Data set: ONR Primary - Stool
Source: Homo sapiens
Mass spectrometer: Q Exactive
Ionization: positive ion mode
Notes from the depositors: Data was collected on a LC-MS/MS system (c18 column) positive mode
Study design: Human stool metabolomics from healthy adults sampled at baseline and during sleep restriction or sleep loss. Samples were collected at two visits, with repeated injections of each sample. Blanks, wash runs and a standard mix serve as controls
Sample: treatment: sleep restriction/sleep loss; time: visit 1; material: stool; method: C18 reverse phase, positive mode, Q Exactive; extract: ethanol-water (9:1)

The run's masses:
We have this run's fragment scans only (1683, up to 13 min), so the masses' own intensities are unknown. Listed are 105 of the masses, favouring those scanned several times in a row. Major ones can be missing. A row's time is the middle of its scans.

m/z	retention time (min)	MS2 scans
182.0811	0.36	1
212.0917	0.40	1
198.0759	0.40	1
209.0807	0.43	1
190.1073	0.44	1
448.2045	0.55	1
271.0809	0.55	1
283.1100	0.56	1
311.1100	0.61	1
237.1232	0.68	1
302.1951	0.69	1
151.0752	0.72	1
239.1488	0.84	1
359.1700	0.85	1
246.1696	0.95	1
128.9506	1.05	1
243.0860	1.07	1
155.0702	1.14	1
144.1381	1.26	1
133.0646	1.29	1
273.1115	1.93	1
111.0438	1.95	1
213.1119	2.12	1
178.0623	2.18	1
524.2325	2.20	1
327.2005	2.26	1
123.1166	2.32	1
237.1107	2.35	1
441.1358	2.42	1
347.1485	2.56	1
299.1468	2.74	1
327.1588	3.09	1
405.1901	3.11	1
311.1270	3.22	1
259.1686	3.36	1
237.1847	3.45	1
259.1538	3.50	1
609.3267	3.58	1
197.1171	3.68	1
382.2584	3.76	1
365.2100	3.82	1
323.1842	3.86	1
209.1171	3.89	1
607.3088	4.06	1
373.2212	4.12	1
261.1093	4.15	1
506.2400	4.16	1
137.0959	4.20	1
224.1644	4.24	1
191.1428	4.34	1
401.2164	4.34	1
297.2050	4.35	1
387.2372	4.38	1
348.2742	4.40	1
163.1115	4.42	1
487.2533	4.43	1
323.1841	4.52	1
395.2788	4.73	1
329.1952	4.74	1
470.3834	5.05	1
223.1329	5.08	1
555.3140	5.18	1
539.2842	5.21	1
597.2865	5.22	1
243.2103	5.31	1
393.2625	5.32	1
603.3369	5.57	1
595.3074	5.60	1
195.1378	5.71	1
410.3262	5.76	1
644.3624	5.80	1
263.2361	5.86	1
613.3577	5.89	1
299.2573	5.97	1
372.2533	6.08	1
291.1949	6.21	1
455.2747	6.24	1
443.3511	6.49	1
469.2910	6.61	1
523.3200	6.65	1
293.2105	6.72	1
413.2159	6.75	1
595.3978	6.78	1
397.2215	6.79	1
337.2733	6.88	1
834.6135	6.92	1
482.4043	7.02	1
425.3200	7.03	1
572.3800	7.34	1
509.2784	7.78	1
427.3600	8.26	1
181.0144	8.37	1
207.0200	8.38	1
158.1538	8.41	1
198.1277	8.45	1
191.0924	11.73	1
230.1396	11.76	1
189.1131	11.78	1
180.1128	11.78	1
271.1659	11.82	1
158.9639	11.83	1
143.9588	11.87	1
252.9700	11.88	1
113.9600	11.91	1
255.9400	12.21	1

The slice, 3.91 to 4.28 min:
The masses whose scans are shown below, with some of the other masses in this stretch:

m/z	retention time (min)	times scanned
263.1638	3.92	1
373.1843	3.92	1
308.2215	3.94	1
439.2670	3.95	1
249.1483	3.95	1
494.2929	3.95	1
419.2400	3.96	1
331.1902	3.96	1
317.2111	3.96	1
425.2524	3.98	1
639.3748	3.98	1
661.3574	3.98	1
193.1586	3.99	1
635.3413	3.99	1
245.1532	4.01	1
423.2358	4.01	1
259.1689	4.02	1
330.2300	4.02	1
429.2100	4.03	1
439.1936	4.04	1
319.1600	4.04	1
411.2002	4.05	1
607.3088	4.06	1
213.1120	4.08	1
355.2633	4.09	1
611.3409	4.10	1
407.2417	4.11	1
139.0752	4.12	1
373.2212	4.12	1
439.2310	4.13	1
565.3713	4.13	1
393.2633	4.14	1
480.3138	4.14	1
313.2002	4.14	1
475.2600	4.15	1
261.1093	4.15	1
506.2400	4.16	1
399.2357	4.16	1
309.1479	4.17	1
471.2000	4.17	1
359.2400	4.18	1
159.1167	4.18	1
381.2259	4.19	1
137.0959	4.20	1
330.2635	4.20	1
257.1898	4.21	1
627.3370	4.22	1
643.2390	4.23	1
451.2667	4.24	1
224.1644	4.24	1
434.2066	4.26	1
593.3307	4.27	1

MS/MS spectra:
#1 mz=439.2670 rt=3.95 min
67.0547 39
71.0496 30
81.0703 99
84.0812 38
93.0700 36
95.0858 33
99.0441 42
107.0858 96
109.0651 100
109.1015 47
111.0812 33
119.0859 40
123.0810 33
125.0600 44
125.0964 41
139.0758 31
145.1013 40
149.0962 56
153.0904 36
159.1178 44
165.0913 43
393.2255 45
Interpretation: Neutral losses: C2H6O to 393.2255. By mass alone: 165.0913 C10H13O2+, 149.0962 C10H13O+, 145.1013 C11H13+, 139.0758 C8H11O2+, 125.0964 C8H13O+, 125.0600 C7H9O2+, 123.0810 C8H11O+, 119.0859 C9H11+, 109.1015 C8H13+, 109.0651 C7H9O+, 107.0858 C8H11+, 99.0441 C5H7O2+, 95.0858 C7H11+, 93.0700 C7H9+, 84.0812 C5H10N+, 81.0703 C6H9+, 71.0496 C4H7O+, 67.0547 C5H7+. Often a marker: 84.0812 (lysine or pipecolate immonium); isomers are possible. No confident formula. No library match.

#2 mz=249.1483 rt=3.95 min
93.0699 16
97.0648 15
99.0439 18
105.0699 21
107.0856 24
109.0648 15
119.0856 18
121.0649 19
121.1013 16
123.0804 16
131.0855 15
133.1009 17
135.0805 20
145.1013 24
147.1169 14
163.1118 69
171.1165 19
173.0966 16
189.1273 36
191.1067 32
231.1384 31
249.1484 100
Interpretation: The ion is C15H21O3+. This scan alone may not settle the call. (p = 0.98).
Peaks:
93.0699 = C7H9+
97.0648 = C6H9O+
99.0439 = C5H7O2+
105.0699 = C8H9+
107.0856 = C8H11+
109.0648 = C7H9O+
119.0856 = C9H11+
121.0649 = C8H9O+
121.1013 = C9H13+
123.0804 = C8H11O+
131.0855 = C10H11+
133.1009 = C10H13+
135.0805 = C9H11O+
145.1013 = C11H13+
147.1169 = C11H15+
163.1118 = C11H15O+ (loss of C4H6O2)
171.1165 = C13H15+ (loss of C2H6O3)
173.0966 = C12H13O+ (loss of C3H8O2)
189.1273 = C13H17O+ (loss of C2H4O2)
191.1067 = C12H15O2+ (loss of C3H6O)
231.1384 = C15H19O2+ (loss of H2O)
249.1484 = precursor

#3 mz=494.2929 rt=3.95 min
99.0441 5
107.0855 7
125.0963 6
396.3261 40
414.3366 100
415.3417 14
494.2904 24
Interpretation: Ion C27H44NO5S+, likely [M+H]+ of C27H43NO5S; structure open. (p = 0.78).
Peaks:
99.0441 = C5H7O2+
107.0855 = C8H11+
125.0963 = C8H13O+
396.3261 = C27H42NO+ (loss of H2O4S)
414.3366 = C27H44NO2+ (loss of SO3)
494.2904 = precursor

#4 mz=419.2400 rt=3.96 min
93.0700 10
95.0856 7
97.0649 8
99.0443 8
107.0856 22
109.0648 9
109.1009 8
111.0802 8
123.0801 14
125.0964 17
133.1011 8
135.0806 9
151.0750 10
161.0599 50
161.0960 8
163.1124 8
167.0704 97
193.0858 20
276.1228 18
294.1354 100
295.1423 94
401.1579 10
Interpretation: By mass alone: 167.0704 C9H11O3+, 135.0806 C9H11O+, 133.1011 C10H13+, 125.0964 C8H13O+, 123.0801 C8H11O+, 111.0802 C7H11O+, 109.1009 C8H13+, 109.0648 C7H9O+, 107.0856 C8H11+, 99.0443 C5H7O2+, 97.0649 C6H9O+, 95.0856 C7H11+, 93.0700 C7H9+. No confident formula. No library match.

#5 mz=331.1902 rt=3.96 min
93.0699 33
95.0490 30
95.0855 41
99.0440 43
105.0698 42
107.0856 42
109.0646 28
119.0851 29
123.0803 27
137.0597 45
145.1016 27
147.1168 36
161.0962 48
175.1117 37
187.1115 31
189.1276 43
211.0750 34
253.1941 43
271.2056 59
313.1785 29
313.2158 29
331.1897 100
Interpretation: The ion is C20H27O4+. (p = 1.00).
Peaks:
93.0699 = C7H9+
95.0490 = C6H7O+
95.0855 = C7H11+
99.0440 = C5H7O2+
105.0698 = C8H9+
107.0856 = C8H11+
109.0646 = C7H9O+
119.0851 = C9H11+
123.0803 = C8H11O+
137.0597 = C8H9O2+
145.1016 = C11H13+
147.1168 = C11H15+
161.0962 = C11H13O+
175.1117 = C12H15O+
187.1115 = C13H15O+
189.1276 = C13H17O+
253.1941 = C19H25+ (loss of CH2O4)
313.1785 = C20H25O3+ (loss of H2O)
331.1897 = precursor

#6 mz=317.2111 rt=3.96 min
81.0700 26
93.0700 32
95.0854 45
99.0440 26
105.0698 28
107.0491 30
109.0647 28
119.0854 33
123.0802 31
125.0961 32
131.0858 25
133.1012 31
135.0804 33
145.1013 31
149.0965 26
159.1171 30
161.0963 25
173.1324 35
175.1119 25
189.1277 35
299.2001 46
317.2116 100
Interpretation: The ion is C20H29O3+. (p = 1.00).
Peaks:
81.0700 = C6H9+
93.0700 = C7H9+
95.0854 = C7H11+
99.0440 = C5H7O2+
105.0698 = C8H9+
107.0491 = C7H7O+
109.0647 = C7H9O+
119.0854 = C9H11+
123.0802 = C8H11O+
125.0961 = C8H13O+
131.0858 = C10H11+
133.1012 = C10H13+
135.0804 = C9H11O+
145.1013 = C11H13+
149.0965 = C10H13O+
159.1171 = C12H15+
161.0963 = C11H13O+
173.1324 = C13H17+
175.1119 = C12H15O+
189.1277 = C13H17O+
299.2001 = C20H27O2+ (loss of H2O)
317.2116 = precursor

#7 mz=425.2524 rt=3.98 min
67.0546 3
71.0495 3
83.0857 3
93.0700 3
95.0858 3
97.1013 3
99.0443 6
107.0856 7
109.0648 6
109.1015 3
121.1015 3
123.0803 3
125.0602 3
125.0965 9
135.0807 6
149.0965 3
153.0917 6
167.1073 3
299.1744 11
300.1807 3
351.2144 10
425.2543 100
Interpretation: By mass alone: 149.0965 C10H13O+, 135.0807 C9H11O+, 125.0965 C8H13O+, 125.0602 C7H9O2+, 123.0803 C8H11O+, 121.1015 C9H13+, 109.1015 C8H13+, 109.0648 C7H9O+, 107.0856 C8H11+, 99.0443 C5H7O2+, 97.1013 C7H13+, 95.0858 C7H11+, 93.0700 C7H9+, 83.0857 C6H11+, 71.0495 C4H7O+, 67.0546 C5H7+. No confident formula. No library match.

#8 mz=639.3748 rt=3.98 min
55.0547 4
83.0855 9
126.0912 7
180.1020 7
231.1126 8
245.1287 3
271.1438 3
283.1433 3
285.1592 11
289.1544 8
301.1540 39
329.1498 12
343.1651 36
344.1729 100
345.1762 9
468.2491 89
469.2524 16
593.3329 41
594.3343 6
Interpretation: Ion formula probably C35H51N4O7+. (p = 0.77). Class: Tetrapyrroles and derivatives.
Peaks:
55.0547 = C4H7+
83.0855 = C6H11+
126.0912 = C7H12NO+
180.1020 = C10H14NO2+
231.1126 = C13H15N2O2+
285.1592 = C17H21N2O2+
289.1544 = C16H21N2O3+
301.1540 = C17H21N2O3+
329.1498 = C18H21N2O4+
343.1651 = C19H23N2O4+
344.1729 = C19H24N2O4+•
468.2491 = C26H34N3O5+
593.3329 = C33H45N4O6+ (loss of C2H6O)

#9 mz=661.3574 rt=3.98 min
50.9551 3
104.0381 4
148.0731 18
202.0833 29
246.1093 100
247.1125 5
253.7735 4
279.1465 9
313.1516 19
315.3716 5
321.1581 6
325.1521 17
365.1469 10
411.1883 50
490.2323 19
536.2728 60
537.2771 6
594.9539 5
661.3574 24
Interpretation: Ion C35H50N4NaO7+, likely [M+Na]+ of C35H50N4O7; structure open. (p = 0.77). Class: Tetrapyrroles and derivatives.
Peaks:
148.0731 = C7H11NNaO+
202.0833 = C10H13NNaO2+
279.1465 = C16H20N2NaO+
321.1581 = C18H22N2NaO2+
325.1521 = C17H22N2NaO3+
365.1469 = C19H22N2NaO4+
536.2728 = C28H39N3NaO6+
661.3574 = precursor

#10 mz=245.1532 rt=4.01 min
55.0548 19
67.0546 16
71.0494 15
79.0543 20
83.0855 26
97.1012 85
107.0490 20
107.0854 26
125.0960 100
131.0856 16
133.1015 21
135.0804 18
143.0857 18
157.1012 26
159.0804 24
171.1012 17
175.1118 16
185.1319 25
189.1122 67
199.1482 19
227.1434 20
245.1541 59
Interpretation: The ion is C16H21O2+. (p = 0.99).
Peaks:
55.0548 = C4H7+
67.0546 = C5H7+
71.0494 = C4H7O+
79.0543 = C6H7+
83.0855 = C6H11+
97.1012 = C7H13+
107.0490 = C7H7O+
107.0854 = C8H11+
125.0960 = C8H13O+
131.0856 = C10H11+
133.1015 = C10H13+
135.0804 = C9H11O+
143.0857 = C11H11+
157.1012 = C12H13+ (loss of C4H8O2)
159.0804 = C11H11O+ (loss of C5H10O)
175.1118 = C12H15O+ (loss of C4H6O)
185.1319 = C14H17+ (loss of C2H4O2)
199.1482 = C15H19+ (loss of CH2O2)
227.1434 = C16H19O+ (loss of H2O)
245.1541 = precursor

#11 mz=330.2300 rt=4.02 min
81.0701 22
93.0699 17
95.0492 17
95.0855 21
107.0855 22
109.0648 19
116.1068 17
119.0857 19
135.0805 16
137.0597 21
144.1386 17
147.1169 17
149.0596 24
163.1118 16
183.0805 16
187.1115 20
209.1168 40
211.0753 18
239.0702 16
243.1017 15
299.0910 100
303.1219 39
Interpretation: By mass alone: 144.1386 C8H18NO+, 119.0857 C9H11+, 116.1068 C6H14NO+, 109.0648 C7H9O+, 107.0855 C8H11+, 95.0855 C7H11+, 95.0492 C6H7O+, 93.0699 C7H9+, 81.0701 C6H9+. No confident formula. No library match.

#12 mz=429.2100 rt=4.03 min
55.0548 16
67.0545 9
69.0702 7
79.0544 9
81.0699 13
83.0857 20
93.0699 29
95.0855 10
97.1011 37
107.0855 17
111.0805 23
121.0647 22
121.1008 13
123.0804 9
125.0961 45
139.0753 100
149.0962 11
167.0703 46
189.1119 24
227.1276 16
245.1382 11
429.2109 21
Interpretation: Ion formula probably C21H33O9+. Another ion of the same compound would help confirm this. (p = 0.57).
Peaks:
55.0548 = C4H7+
67.0545 = C5H7+
69.0702 = C5H9+
79.0544 = C6H7+
81.0699 = C6H9+
83.0857 = C6H11+
93.0699 = C7H9+
95.0855 = C7H11+
97.1011 = C7H13+
107.0855 = C8H11+
111.0805 = C7H11O+
121.0647 = C8H9O+
121.1008 = C9H13+
123.0804 = C8H11O+
125.0961 = C8H13O+
139.0753 = C8H11O2+
149.0962 = C10H13O+
167.0703 = C9H11O3+
189.1119 = C9H17O4+
227.1276 = C12H19O4+
245.1382 = C12H21O5+
429.2109 = precursor

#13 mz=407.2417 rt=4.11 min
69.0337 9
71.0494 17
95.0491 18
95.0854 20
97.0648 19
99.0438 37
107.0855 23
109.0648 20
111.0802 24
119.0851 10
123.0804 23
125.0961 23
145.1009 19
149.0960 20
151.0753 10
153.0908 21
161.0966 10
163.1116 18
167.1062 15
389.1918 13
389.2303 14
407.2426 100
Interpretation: C23H35O6+ fits the precursor's mass; [M+H]+ of C23H34O6. Structure not assigned.
Peaks:
69.0337 = C4H5O+
71.0494 = C4H7O+
95.0491 = C6H7O+
95.0854 = C7H11+
97.0648 = C6H9O+
99.0438 = C5H7O2+
107.0855 = C8H11+
109.0648 = C7H9O+
111.0802 = C7H11O+
119.0851 = C9H11+
123.0804 = C8H11O+
125.0961 = C8H13O+
145.1009 = C11H13+
149.0960 = C10H13O+
151.0753 = C9H11O2+
153.0908 = C9H13O2+
161.0966 = C11H13O+
163.1116 = C11H15O+
167.1062 = C10H15O2+
407.2426 = precursor

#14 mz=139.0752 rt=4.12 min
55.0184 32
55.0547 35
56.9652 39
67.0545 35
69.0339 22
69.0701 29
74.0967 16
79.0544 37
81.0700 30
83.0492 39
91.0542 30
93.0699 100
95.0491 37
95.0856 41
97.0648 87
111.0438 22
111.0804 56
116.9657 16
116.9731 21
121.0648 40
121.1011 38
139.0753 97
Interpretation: The ion is C8H11O2+. (p = 1.00).
Peaks:
55.0184 = C3H3O+ (loss of C5H8O)
55.0547 = C4H7+ (loss of C4H4O2)
67.0545 = C5H7+ (loss of C3H4O2)
69.0339 = C4H5O+ (loss of C4H6O)
69.0701 = C5H9+ (loss of C3H2O2)
79.0544 = C6H7+ (loss of C2H4O2)
81.0700 = C6H9+ (loss of C2H2O2)
83.0492 = C5H7O+ (loss of C3H4O)
91.0542 = C7H7+ (loss of CH4O2)
93.0699 = C7H9+ (loss of CH2O2)
95.0491 = C6H7O+ (loss of C2H4O)
95.0856 = C7H11+ (loss of CO2)
97.0648 = C6H9O+ (loss of C2H2O)
111.0438 = C6H7O2+ (loss of C2H4)
111.0804 = C7H11O+ (loss of CO)
121.0648 = C8H9O+ (loss of H2O)
139.0753 = precursor

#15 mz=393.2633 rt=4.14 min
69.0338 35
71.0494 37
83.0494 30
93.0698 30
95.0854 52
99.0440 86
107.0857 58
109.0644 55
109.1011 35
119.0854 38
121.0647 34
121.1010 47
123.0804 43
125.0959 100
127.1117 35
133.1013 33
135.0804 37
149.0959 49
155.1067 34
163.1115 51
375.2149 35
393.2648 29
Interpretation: Ion formula probably C23H37O5+. Another ion of the same compound would help confirm this. (p = 0.67).
Peaks:
69.0338 = C4H5O+
71.0494 = C4H7O+
83.0494 = C5H7O+
93.0698 = C7H9+
95.0854 = C7H11+
99.0440 = C5H7O2+
107.0857 = C8H11+
109.0644 = C7H9O+
109.1011 = C8H13+
119.0854 = C9H11+
121.0647 = C8H9O+
121.1010 = C9H13+
123.0804 = C8H11O+
125.0959 = C8H13O+
127.1117 = C8H15O+
133.1013 = C10H13+
135.0804 = C9H11O+
149.0959 = C10H13O+
155.1067 = C9H15O2+
163.1115 = C11H15O+
393.2648 = precursor

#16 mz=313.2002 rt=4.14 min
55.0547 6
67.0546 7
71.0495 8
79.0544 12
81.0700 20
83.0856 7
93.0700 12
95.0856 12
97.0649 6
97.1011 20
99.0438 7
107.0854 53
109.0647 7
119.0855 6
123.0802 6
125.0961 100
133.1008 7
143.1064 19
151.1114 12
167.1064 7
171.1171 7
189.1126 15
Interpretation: The ion is C17H29O5+. (p = 0.94).
Peaks:
55.0547 = C4H7+
67.0546 = C5H7+
71.0495 = C4H7O+
79.0544 = C6H7+
81.0700 = C6H9+
83.0856 = C6H11+
93.0700 = C7H9+
95.0856 = C7H11+
97.0649 = C6H9O+
97.1011 = C7H13+
99.0438 = C5H7O2+
107.0854 = C8H11+
109.0647 = C7H9O+
119.0855 = C9H11+
123.0802 = C8H11O+
125.0961 = C8H13O+
133.1008 = C10H13+
143.1064 = C8H15O2+
151.1114 = C10H15O+
167.1064 = C10H15O2+
171.1171 = C13H15+
189.1126 = C9H17O4+

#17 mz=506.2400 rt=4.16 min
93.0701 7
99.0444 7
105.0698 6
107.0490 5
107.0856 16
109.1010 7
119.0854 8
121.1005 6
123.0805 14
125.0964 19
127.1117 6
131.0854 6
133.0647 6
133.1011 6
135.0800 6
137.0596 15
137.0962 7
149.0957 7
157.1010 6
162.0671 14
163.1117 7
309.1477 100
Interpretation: Ion C26H36NO9+, likely [M+NH4]+ of C26H32O9; structure open. This scan alone may not settle the call. (p = 0.79).
Peaks:
93.0701 = C7H9+
99.0444 = C5H7O2+
105.0698 = C8H9+
107.0490 = C7H7O+
107.0856 = C8H11+
109.1010 = C8H13+
119.0854 = C9H11+
121.1005 = C9H13+
123.0805 = C8H11O+
125.0964 = C8H13O+
127.1117 = C8H15O+
131.0854 = C10H11+
133.0647 = C9H9O+
133.1011 = C10H13+
135.0800 = C9H11O+
137.0596 = C8H9O2+
137.0962 = C9H13O+
149.0957 = C10H13O+
157.1010 = C12H13+
162.0671 = C10H10O2+•
163.1117 = C11H15O+
309.1477 = C20H21O3+

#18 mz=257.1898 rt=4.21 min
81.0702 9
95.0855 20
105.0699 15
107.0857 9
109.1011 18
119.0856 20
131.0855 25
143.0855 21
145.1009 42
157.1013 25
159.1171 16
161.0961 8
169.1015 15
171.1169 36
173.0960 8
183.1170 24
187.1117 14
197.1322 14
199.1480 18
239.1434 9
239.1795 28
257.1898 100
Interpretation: The ion is C18H25O+. (p = 1.00).
Peaks:
81.0702 = C6H9+
95.0855 = C7H11+
105.0699 = C8H9+
107.0857 = C8H11+
109.1011 = C8H13+
119.0856 = C9H11+
131.0855 = C10H11+
143.0855 = C11H11+
145.1009 = C11H13+
157.1013 = C12H13+
159.1171 = C12H15+ (loss of C6H10O)
161.0961 = C11H13O+ (loss of C7H12)
169.1015 = C13H13+ (loss of C5H12O)
171.1169 = C13H15+ (loss of C5H10O)
173.0960 = C12H13O+ (loss of C6H12)
183.1170 = C14H15+ (loss of C4H10O)
187.1117 = C13H15O+ (loss of C5H10)
197.1322 = C15H17+ (loss of C3H8O)
199.1480 = C15H19+ (loss of C3H6O)
239.1795 = C18H23+ (loss of H2O)
257.1898 = precursor

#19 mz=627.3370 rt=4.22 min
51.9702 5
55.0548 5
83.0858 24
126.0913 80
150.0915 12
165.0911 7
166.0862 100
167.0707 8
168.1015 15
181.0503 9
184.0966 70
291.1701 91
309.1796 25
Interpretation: Ion formula probably C33H47N4O8+. (p = 0.81).
Peaks:
55.0548 = C4H7+
83.0858 = C6H11+
126.0913 = C7H12NO+
150.0915 = C9H12NO+
165.0911 = C10H13O2+
166.0862 = C9H12NO2+
167.0707 = C9H11O3+
168.1015 = C9H14NO2+
184.0966 = C9H14NO3+
291.1701 = C16H23N2O3+
309.1796 = C16H25N2O4+

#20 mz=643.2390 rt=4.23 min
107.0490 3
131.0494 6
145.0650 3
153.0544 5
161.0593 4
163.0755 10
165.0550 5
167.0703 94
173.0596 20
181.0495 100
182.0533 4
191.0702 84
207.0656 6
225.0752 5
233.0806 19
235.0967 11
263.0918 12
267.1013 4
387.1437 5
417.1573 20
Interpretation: Ion C33H39O13+, likely [M+H]+ of C33H38O13; structure open. (p = 0.88). Class: Furanoid lignans.
Peaks:
131.0494 = C9H7O+
153.0544 = C8H9O3+
163.0755 = C10H11O2+
165.0550 = C9H9O3+
167.0703 = C9H11O3+
173.0596 = C11H9O2+
181.0495 = C9H9O4+
191.0702 = C11H11O3+
207.0656 = C11H11O4+
225.0752 = C11H13O5+
233.0806 = C13H13O4+
235.0967 = C13H15O4+
263.0918 = C14H15O5+
387.1437 = C21H23O7+

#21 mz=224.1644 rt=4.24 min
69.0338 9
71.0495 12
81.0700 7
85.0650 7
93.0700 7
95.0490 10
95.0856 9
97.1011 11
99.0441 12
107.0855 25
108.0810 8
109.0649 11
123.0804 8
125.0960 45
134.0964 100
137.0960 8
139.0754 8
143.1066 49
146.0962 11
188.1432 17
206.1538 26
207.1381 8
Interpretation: The ion is C13H22NO2+. (p = 1.00).
Peaks:
69.0338 = C4H5O+
71.0495 = C4H7O+
81.0700 = C6H9+
85.0650 = C5H9O+
93.0700 = C7H9+
95.0490 = C6H7O+
95.0856 = C7H11+
97.1011 = C7H13+
99.0441 = C5H7O2+
107.0855 = C8H11+
108.0810 = C7H10N+
109.0649 = C7H9O+
123.0804 = C8H11O+
125.0960 = C8H13O+ (loss of C5H9NO)
134.0964 = C9H12N+ (loss of C4H10O2)
137.0960 = C9H13O+ (loss of C4H9NO)
139.0754 = C8H11O2+ (loss of C5H11N)
143.1066 = C8H15O2+ (loss of C5H7N)
146.0962 = C10H12N+
188.1432 = C13H18N+ (loss of 2 H2O)
206.1538 = C13H20NO+ (loss of H2O)
207.1381 = C13H19O2+ (loss of NH3)

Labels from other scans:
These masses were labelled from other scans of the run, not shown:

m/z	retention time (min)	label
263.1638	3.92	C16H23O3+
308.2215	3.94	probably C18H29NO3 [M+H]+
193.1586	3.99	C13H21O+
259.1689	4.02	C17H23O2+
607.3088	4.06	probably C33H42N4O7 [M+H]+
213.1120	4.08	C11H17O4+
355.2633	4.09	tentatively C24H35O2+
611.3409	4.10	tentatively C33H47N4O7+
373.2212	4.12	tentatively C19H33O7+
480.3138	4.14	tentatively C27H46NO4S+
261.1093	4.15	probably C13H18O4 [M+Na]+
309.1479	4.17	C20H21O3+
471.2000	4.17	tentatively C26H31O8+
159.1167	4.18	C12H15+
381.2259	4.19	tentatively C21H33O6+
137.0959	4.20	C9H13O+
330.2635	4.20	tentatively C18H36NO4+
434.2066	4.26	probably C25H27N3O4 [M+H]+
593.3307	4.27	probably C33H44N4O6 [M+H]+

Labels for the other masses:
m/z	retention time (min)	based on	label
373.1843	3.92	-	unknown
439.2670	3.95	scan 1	unknown
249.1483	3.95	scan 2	probably C15H21O3+
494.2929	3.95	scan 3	probably C27H43NO5S [M+H]+
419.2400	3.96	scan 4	unknown
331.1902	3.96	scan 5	C20H27O4+
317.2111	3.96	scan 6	C20H29O3+
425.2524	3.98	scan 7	unknown
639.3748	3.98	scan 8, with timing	probably [M+H]+ of the molecule that gives 661.3574 (C35H50N4O7)
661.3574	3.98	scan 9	probably C35H50N4O7 [M+Na]+
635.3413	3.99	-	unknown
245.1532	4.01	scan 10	C16H21O2+
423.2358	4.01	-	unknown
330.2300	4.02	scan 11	unknown
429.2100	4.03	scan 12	tentatively C21H33O9+
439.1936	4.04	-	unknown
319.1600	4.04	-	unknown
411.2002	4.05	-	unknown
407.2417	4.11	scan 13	probably C23H34O6 [M+H]+
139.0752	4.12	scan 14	C8H11O2+
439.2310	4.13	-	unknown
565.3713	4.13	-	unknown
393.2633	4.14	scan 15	tentatively C23H37O5+
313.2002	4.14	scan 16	C17H29O5+
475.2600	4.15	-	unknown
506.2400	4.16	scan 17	probably C26H32O9 [M+NH4]+
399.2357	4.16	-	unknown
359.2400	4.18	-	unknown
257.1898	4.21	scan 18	C18H25O+
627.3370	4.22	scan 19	tentatively C33H47N4O8+
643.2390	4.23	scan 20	probably C33H38O13 [M+H]+
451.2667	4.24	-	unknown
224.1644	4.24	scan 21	C13H22NO2+

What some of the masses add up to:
- At 3.98 min, 2 masses probably come from one molecule, C35H50N4O7: 661.3574 [M+Na]+ and 639.3748 [M+H]+.